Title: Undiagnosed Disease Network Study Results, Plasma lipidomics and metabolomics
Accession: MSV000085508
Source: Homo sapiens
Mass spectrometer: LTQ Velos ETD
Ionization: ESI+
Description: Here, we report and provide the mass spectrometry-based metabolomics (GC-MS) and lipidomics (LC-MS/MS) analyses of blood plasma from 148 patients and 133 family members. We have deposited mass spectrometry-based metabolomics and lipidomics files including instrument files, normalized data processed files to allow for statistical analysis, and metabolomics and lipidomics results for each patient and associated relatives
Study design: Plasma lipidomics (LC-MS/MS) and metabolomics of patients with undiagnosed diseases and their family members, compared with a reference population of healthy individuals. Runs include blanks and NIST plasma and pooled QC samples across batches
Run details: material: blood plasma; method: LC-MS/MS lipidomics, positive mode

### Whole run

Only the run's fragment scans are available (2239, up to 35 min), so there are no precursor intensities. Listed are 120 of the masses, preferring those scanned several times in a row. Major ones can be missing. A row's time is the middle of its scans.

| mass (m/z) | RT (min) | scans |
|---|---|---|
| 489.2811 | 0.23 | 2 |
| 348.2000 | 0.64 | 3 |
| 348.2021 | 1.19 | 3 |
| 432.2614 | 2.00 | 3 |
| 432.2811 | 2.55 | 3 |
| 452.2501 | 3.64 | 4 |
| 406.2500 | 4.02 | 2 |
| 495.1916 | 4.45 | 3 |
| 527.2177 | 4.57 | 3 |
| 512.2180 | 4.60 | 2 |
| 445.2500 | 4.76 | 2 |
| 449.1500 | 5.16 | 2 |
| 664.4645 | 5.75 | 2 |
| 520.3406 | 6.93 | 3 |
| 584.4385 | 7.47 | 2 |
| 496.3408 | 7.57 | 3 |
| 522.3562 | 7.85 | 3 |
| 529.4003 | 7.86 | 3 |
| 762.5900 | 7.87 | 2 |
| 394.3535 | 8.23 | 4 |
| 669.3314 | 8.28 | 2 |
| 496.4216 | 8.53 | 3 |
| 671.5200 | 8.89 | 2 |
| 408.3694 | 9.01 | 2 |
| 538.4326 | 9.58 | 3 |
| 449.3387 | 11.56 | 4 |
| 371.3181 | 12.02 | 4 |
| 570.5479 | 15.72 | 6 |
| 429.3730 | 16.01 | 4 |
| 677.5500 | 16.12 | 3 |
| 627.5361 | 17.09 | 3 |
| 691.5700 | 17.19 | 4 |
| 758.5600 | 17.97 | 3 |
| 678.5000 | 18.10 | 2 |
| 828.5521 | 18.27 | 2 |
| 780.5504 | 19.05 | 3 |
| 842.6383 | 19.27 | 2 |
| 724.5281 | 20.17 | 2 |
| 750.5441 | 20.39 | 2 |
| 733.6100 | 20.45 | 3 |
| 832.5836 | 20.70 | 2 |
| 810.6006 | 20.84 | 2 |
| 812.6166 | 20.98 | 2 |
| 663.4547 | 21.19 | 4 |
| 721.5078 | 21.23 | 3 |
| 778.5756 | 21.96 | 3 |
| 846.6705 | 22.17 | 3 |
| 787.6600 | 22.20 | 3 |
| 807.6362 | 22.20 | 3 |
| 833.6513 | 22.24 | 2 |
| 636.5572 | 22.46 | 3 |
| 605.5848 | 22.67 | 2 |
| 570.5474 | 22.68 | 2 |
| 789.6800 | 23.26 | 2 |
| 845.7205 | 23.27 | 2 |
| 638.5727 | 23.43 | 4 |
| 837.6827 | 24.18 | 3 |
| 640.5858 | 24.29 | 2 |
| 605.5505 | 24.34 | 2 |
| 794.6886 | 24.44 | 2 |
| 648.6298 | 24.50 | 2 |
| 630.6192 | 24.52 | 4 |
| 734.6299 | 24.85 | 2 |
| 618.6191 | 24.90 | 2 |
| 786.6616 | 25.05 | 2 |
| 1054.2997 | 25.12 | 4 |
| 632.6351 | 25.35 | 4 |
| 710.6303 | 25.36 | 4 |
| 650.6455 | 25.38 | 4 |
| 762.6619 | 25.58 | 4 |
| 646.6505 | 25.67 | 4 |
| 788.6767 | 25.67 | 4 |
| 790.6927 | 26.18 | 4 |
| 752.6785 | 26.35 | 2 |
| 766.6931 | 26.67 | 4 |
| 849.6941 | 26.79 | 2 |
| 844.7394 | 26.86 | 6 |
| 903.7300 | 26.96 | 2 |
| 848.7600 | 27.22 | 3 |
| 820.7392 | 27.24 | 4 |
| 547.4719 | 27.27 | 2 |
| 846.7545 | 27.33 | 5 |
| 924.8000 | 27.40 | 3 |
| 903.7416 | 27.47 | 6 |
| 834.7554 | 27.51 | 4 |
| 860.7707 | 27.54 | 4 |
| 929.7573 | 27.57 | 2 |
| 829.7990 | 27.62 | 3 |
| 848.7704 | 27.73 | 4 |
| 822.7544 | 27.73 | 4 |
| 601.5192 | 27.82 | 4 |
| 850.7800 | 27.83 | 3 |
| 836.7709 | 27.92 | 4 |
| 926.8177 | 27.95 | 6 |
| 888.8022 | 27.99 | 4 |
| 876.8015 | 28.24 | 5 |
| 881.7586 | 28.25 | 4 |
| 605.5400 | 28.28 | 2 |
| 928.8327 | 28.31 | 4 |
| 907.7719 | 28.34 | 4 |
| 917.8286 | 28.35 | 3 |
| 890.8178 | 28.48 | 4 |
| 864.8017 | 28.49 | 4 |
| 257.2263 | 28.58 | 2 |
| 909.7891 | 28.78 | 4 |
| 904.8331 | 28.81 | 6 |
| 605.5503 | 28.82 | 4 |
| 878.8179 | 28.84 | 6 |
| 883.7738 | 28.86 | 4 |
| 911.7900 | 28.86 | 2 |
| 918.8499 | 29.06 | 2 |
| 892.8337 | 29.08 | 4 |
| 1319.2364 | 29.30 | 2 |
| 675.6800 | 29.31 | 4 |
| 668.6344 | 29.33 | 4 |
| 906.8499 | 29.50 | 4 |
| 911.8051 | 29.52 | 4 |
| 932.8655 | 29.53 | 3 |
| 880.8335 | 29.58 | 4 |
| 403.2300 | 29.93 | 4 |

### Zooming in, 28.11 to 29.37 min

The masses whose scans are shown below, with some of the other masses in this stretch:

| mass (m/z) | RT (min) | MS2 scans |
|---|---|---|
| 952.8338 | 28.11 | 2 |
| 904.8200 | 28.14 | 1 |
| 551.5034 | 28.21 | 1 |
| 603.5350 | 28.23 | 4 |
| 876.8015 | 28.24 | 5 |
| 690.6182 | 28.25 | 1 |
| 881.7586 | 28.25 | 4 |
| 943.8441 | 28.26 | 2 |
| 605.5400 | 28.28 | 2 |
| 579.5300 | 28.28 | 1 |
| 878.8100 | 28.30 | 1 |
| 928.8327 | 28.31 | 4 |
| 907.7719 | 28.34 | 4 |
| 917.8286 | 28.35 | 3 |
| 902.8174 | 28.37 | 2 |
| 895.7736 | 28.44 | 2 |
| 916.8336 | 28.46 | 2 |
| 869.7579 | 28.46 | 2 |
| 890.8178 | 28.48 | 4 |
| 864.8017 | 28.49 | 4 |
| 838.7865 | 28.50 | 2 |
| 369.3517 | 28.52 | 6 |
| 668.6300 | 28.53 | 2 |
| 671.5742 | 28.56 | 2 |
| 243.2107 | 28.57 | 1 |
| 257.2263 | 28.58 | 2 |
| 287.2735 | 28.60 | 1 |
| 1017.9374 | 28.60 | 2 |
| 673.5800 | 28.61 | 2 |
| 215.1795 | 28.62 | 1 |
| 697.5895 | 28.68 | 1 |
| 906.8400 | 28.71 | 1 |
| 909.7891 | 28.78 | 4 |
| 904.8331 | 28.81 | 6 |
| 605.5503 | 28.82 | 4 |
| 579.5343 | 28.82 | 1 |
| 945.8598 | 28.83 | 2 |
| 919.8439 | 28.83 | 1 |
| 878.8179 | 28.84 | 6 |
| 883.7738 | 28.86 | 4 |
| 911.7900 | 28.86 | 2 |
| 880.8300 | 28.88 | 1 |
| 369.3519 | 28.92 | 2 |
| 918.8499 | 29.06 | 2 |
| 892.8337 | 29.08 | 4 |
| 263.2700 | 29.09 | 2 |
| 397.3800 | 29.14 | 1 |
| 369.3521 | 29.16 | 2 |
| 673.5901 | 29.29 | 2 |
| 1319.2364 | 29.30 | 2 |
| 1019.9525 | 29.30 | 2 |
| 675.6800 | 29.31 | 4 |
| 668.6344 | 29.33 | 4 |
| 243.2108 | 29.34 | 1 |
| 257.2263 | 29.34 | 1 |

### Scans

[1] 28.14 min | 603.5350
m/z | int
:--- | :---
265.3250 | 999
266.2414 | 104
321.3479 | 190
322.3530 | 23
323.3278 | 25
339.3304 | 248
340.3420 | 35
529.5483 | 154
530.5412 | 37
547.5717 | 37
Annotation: Best ion formula, uncertain: C39H71O4+. Some main peaks are unassigned, so the spectrum may be mixed.

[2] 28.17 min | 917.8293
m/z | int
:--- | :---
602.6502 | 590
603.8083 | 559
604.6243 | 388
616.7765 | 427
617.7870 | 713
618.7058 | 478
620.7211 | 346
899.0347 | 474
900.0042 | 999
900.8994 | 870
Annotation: Best ion formula, uncertain: C57H109N2O6+. This scan alone may not settle the call.

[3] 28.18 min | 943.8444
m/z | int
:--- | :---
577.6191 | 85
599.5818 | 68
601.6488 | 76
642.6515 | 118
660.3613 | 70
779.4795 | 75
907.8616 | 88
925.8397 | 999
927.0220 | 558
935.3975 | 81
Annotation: Best ion formula, uncertain: C59H111N2O6+. Another ion of the same compound would help confirm this.

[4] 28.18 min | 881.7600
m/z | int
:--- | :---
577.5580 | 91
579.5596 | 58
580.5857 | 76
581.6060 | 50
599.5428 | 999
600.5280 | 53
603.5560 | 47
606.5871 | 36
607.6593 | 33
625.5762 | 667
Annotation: C55H102NaO6+; most likely C55H102O6 as [M+Na]+. No structure assigned. This scan alone may not settle the call.

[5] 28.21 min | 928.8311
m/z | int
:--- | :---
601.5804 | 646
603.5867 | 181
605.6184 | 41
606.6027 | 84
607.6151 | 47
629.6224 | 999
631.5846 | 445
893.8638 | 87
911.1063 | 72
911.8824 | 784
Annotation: Best ion formula, uncertain: C59H110NO6+. This scan alone may not settle the call.

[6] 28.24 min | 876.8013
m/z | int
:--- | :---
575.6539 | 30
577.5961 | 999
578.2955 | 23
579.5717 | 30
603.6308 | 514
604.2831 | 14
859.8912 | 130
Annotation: Comes out with scan 4, and together they fit one molecule, C55H102O6, as [M+Na]+ there and [M+NH4]+ here. So this ion is probably C55H106NO6+.

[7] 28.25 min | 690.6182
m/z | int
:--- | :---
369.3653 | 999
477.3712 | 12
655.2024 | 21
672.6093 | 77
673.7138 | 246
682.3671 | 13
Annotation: Best ion formula, uncertain: C47H80NO2+. This scan alone may not settle the call. Some main peaks are unassigned, so the spectrum may be mixed.

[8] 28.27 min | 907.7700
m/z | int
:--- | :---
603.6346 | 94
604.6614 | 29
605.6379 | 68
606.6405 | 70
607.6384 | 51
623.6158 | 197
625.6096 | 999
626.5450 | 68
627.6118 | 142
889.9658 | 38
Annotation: The ion is C57H104NaO6+. This scan alone may not settle the call.

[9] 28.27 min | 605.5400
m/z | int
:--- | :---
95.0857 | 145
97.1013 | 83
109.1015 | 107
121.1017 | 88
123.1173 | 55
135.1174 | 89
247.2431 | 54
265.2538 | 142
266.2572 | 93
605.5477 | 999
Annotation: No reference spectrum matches. Formula candidates: C41H69N2O+ 0.14. By mass alone: 135.1174 C10H15+, 121.1017 C9H13+, 109.1015 C8H13+, 97.1013 C7H13+, 95.0857 C7H11+.

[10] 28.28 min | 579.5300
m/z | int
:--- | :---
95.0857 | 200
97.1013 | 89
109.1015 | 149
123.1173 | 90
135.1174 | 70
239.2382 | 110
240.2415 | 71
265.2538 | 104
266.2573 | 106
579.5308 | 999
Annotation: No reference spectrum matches. No formula scored well. By mass alone: 135.1174 C10H15+, 123.1173 C9H15+, 109.1015 C8H13+, 97.1013 C7H13+, 95.0857 C7H11+.

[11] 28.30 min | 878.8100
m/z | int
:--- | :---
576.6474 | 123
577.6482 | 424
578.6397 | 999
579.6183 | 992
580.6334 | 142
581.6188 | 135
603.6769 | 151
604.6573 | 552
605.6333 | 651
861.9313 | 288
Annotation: Best ion formula, uncertain: C55H106NO6+. What was isolated is the M+2 isotope of that ion.

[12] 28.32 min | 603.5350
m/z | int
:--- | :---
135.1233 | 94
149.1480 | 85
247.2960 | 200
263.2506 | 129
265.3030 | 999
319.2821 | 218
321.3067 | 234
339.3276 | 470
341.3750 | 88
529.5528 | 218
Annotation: The ion is C39H71O4+. This scan alone may not settle the call.

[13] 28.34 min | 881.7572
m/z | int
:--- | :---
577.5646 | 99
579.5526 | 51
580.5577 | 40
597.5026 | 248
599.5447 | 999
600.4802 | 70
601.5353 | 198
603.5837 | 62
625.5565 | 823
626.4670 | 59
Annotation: The ion is C55H102NaO6+. This scan alone may not settle the call.

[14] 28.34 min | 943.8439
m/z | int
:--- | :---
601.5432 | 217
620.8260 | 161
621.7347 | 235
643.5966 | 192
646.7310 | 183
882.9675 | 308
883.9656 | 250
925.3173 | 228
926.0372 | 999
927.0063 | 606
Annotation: Best ion formula, uncertain: C59H111N2O6+. Another ion of the same compound would help confirm this.

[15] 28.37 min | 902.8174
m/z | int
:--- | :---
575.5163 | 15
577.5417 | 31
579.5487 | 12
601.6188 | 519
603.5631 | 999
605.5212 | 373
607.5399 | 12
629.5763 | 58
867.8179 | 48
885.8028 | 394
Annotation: Best ion formula, uncertain: C57H108NO6+.

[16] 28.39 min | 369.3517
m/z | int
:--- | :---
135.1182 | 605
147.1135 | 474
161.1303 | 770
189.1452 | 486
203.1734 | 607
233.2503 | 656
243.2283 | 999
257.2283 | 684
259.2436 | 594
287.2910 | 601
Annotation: Best ion formula, uncertain: C27H45+. This scan alone may not settle the call. Some main peaks are unassigned, so the spectrum may be mixed.

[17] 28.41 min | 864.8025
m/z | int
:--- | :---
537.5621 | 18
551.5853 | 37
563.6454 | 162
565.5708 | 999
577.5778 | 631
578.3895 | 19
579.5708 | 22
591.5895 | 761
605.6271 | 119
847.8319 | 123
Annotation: The ion is C54H106NO6+. This scan alone may not settle the call.

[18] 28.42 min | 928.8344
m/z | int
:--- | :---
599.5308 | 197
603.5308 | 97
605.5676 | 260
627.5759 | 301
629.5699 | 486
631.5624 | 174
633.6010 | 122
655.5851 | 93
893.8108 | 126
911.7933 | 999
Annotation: Best ion formula, uncertain: C59H110NO6+.

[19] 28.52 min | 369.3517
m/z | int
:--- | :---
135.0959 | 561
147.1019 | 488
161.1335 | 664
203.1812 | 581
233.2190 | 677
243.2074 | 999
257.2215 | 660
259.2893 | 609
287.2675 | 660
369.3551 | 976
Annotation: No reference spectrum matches. No formula scored well. By mass alone: 161.1335 C12H17+, 147.1019 C7H15O3+.

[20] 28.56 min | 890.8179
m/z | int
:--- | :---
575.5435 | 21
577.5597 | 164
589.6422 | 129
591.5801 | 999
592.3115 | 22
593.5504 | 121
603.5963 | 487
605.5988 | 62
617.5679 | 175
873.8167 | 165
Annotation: Best ion formula, uncertain: C56H108NO6+.

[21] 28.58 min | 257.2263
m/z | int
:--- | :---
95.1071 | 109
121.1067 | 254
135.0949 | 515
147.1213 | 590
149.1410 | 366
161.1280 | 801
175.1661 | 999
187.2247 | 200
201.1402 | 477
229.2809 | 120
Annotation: The ion is C19H29+. This scan alone may not settle the call. Some main peaks are unassigned, so the spectrum may be mixed.

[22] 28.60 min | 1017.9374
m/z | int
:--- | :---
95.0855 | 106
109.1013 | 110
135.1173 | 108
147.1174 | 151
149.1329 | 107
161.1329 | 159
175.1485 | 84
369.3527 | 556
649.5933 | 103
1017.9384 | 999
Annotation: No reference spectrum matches. No formula scored well. By mass alone: 161.1329 C12H17+, 149.1329 C11H17+, 147.1174 C11H15+, 135.1173 C10H15+, 109.1013 C8H13+.

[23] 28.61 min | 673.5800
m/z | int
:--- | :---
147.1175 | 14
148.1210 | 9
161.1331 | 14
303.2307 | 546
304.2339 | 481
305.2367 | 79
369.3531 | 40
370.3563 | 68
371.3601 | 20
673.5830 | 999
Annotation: Probably CE 18:2, C45H76O2, as [M+Na]+. What was isolated is the M+2 isotope of that ion.

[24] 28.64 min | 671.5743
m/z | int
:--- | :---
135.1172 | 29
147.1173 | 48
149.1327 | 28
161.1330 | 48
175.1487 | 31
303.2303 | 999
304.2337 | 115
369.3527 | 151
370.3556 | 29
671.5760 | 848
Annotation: Fragment formulas: 369.3527 C27H45+, 303.2303 C18H32NaO2+, 147.1173 C11H15+. Tentatively the lipid CE 18:2 (C45H76O2, [M+Na]+).

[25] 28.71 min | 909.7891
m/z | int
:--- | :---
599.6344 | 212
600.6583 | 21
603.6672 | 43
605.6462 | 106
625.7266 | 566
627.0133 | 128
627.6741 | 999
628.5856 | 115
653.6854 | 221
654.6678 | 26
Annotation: The ion is C57H106NaO6+. This scan alone may not settle the call.

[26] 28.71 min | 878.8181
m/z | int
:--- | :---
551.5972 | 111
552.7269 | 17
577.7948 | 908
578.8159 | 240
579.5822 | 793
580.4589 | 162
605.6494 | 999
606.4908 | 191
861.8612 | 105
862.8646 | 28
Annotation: Best ion formula, uncertain: C55H108NO6+. This scan alone may not settle the call.

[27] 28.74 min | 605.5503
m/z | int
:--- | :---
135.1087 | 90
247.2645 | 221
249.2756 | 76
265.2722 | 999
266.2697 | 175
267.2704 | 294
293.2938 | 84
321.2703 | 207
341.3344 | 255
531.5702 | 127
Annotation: The ion is C39H73O4+. This scan alone may not settle the call.

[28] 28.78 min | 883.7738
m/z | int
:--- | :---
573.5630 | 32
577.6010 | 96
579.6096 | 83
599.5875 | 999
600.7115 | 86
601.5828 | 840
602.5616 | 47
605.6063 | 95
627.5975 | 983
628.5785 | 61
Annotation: The ion is C55H104NaO6+. This scan alone may not settle the call.

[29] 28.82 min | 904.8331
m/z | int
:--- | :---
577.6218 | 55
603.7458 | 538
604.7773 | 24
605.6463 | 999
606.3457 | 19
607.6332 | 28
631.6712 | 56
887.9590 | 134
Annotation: Best ion formula, uncertain: C57H110NO6+. This scan alone may not settle the call.

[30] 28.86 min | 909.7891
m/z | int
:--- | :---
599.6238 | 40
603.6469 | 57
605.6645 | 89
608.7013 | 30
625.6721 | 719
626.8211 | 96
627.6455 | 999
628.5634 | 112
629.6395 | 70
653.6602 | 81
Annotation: C57H106NaO6+; most likely C57H106O6 as [M+Na]+. No structure assigned. This scan alone may not settle the call.

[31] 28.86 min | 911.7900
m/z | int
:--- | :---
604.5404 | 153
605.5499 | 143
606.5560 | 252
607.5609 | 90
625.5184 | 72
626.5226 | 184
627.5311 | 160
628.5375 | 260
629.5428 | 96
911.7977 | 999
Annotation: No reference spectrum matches. No formula scored well.

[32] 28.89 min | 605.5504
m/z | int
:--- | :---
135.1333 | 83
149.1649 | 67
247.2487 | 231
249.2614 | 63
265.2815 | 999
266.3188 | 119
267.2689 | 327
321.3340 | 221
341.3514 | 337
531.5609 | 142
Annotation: The ion is C39H73O4+. This scan alone may not settle the call.

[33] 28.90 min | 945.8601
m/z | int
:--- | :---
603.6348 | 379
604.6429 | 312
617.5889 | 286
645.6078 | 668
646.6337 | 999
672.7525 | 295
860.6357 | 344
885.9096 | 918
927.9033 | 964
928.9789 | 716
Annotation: Best ion formula, uncertain: C59H113N2O6+. Another ion of the same compound would help confirm this.

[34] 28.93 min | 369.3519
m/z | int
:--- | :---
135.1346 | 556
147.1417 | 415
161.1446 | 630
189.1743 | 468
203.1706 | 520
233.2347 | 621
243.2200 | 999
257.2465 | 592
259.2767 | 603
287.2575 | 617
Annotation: Best ion formula, uncertain: C27H45+. This scan alone may not settle the call. Some main peaks are unassigned, so the spectrum may be mixed.

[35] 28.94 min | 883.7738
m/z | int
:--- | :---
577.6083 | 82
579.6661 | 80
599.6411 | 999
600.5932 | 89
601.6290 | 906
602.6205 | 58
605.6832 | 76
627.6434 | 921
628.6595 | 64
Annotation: The ion is C55H104NaO6+. Likely class: Glycerolipids. This scan alone may not settle the call.

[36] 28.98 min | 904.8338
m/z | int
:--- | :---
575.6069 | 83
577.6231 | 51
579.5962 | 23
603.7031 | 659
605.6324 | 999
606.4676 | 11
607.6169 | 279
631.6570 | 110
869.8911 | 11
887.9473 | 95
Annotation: Appears at about the same time as scan 30, and together they fit one molecule, C57H106O6, as [M+Na]+ there and [M+NH4]+ here. So this ion is probably C57H110NO6+.

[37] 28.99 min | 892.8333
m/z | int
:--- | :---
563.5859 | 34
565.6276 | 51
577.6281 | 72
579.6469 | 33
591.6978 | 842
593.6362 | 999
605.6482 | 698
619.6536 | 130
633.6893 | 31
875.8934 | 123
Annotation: The ion is C56H110NO6+. This scan alone may not settle the call.

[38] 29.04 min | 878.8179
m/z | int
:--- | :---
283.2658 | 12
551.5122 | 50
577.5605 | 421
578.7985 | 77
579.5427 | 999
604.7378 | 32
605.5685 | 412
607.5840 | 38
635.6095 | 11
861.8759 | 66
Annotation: The ion is C55H108NO6+. This scan alone may not settle the call.

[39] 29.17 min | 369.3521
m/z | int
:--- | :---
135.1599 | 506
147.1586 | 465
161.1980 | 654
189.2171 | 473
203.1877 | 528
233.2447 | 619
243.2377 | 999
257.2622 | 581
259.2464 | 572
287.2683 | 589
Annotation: Best ion formula, uncertain: C27H45+. This scan alone may not settle the call. Some main peaks are unassigned, so the spectrum may be mixed.

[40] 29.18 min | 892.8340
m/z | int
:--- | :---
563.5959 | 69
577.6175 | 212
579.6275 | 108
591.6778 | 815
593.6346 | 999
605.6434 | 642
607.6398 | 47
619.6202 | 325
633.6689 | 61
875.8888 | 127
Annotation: The ion is C56H110NO6+. This scan alone may not settle the call.

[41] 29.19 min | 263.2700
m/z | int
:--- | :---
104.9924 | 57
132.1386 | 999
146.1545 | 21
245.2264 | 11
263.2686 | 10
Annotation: Best ion formula, uncertain: C14H35N2O2+.

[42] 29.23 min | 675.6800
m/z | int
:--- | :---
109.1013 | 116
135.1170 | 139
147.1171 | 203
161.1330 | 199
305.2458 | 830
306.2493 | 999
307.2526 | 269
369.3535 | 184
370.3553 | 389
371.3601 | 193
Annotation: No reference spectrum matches. No formula scored well. By mass alone: 161.1330 C12H17+, 147.1171 C11H15+, 135.1170 C10H15+, 109.1013 C8H13+.

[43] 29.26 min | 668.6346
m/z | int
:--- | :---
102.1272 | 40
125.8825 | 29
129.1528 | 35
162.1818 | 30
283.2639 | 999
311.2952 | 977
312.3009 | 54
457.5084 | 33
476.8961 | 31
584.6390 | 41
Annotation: Assigned ions: 311.2952 C20H39O2+, 283.2639 C18H35O2+. Best ion formula, uncertain: C45H82NO2+.
Ranked candidates for C45H78O2 [M+NH4]+: 0.28 CCCCCC=CCC=CCCCCCCCC(=O)OC1CCC2(C)C(CCC3C2CCC2(C)C(C(C)CCCC(C)C)CCC32)C1 | 0.11 CCCCCCC=CCCCCCCCC(=O)OC1CCC2(C)C(=CCC3C2CCC2(C)C(C(C)CCC(CC)C(C)C)CCC32)C1 | 0.06 CCCCCCCCCCCCCCCCC(=O)OC1CCC2(C)C(=CCC3C2CCC2(C)C(C(C)C=CC(C)C(C)C)CCC32)C1 | 0.55 none of these

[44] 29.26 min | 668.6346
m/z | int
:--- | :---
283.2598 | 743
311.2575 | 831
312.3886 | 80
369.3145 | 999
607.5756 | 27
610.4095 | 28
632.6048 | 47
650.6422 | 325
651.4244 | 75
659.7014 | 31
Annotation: Best ion formula, uncertain: C45H82NO2+.

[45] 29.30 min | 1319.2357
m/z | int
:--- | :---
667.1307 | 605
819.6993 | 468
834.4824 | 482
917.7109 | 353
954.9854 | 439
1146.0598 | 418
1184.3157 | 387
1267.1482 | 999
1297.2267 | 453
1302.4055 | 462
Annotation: Best ion formula, uncertain: C90H160NO4+. Another ion of the same compound would help confirm this.

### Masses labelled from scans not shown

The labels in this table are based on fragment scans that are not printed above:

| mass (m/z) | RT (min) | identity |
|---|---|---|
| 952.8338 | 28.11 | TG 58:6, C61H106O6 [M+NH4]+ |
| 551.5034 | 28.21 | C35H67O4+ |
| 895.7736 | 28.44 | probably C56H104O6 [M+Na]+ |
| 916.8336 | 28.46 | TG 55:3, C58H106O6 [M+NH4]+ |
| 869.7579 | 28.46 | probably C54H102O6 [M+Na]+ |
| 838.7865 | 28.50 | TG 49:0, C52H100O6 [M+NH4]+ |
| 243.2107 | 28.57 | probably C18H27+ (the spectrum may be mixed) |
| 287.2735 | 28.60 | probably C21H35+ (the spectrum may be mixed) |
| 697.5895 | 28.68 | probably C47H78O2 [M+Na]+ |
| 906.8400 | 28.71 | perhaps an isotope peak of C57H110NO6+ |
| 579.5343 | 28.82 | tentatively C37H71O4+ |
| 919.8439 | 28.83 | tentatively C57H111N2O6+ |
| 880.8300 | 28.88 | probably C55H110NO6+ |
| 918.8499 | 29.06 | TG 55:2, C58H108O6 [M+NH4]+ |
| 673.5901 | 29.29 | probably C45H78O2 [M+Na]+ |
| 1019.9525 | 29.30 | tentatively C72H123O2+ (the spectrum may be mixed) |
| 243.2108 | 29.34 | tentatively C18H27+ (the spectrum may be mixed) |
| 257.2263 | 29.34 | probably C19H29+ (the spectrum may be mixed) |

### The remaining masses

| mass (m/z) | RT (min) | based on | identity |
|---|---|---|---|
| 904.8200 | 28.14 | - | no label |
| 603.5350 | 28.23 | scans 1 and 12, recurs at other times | tentatively C39H71O4+ (the spectrum may be mixed) (perhaps background, or a peak's tail) |
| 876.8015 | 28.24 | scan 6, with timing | probably [M+NH4]+ of the molecule that gives 881.7586 (C55H102O6) |
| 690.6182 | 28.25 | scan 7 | tentatively C47H80NO2+ (the spectrum may be mixed) |
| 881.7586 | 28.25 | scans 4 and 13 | probably C55H102O6 [M+Na]+ |
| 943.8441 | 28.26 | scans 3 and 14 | tentatively C59H111N2O6+ |
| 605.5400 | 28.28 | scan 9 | no label |
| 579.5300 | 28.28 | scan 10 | no label |
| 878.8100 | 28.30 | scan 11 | perhaps an isotope peak of C55H106NO6+ |
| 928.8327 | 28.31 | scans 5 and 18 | tentatively C59H110NO6+ |
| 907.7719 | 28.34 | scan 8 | probably C57H104NaO6+ |
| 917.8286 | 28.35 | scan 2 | tentatively C57H109N2O6+ |
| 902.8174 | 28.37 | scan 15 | tentatively C57H108NO6+ |
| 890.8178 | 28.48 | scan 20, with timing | probably [M+NH4]+ of the molecule that gives 895.7736 (C56H104O6) |
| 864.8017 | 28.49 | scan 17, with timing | probably [M+NH4]+ of the molecule that gives 869.7579 (C54H102O6) |
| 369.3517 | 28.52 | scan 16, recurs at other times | tentatively C27H45+ (the spectrum may be mixed) (perhaps background, or a peak's tail) |
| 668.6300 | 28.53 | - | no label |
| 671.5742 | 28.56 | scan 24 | tentatively CE 18:2, C45H76O2 [M+Na]+ |
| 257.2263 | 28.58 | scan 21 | probably C19H29+ (the spectrum may be mixed) |
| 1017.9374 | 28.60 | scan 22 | no label |
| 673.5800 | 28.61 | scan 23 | perhaps an isotope peak of C45H76NaO2+ |
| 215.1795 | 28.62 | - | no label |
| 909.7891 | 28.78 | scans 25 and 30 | probably C57H106O6 [M+Na]+ |
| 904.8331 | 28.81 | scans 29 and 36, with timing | probably [M+NH4]+ of the molecule that gives 909.7891 (C57H106O6) |
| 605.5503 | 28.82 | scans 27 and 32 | probably C39H73O4+ |
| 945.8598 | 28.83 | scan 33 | tentatively C59H113N2O6+ |
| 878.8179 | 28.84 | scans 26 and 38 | tentatively C55H108NO6+ |
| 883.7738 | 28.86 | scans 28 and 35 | probably C55H104NaO6+ |
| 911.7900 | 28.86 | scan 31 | no label |
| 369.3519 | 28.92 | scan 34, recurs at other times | tentatively C27H45+ (the spectrum may be mixed) (perhaps background, or a peak's tail) |
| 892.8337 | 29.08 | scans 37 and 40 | probably C56H110NO6+ |
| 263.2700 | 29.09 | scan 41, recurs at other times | tentatively C14H35N2O2+ (perhaps background, or a peak's tail) |
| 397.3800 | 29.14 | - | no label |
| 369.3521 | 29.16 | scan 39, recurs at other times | tentatively C27H45+ (the spectrum may be mixed) (perhaps background, or a peak's tail) |
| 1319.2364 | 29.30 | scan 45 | tentatively C90H160NO4+ |
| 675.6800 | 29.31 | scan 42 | no label |
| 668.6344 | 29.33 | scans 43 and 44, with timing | probably [M+NH4]+ of the molecule that gives 673.5901 (C45H78O2) |

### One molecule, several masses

- At 28.25 min, 2 masses probably come from one molecule, C55H102O6: 881.7586 [M+Na]+ and 876.8015 [M+NH4]+.
- At 28.44 min, 2 masses probably come from one molecule, C56H104O6: 895.7736 [M+Na]+ and 890.8178 [M+NH4]+.
- At 28.46 min, 2 masses probably come from one molecule, C54H102O6: 869.7579 [M+Na]+ and 864.8017 [M+NH4]+.
- At 28.78 min, 2 masses probably come from one molecule, C57H106O6: 909.7891 [M+Na]+ and 904.8331 [M+NH4]+.
- At 29.29 min, 2 masses probably come from one molecule, C45H78O2: 673.5901 [M+Na]+ and 668.6344 [M+NH4]+.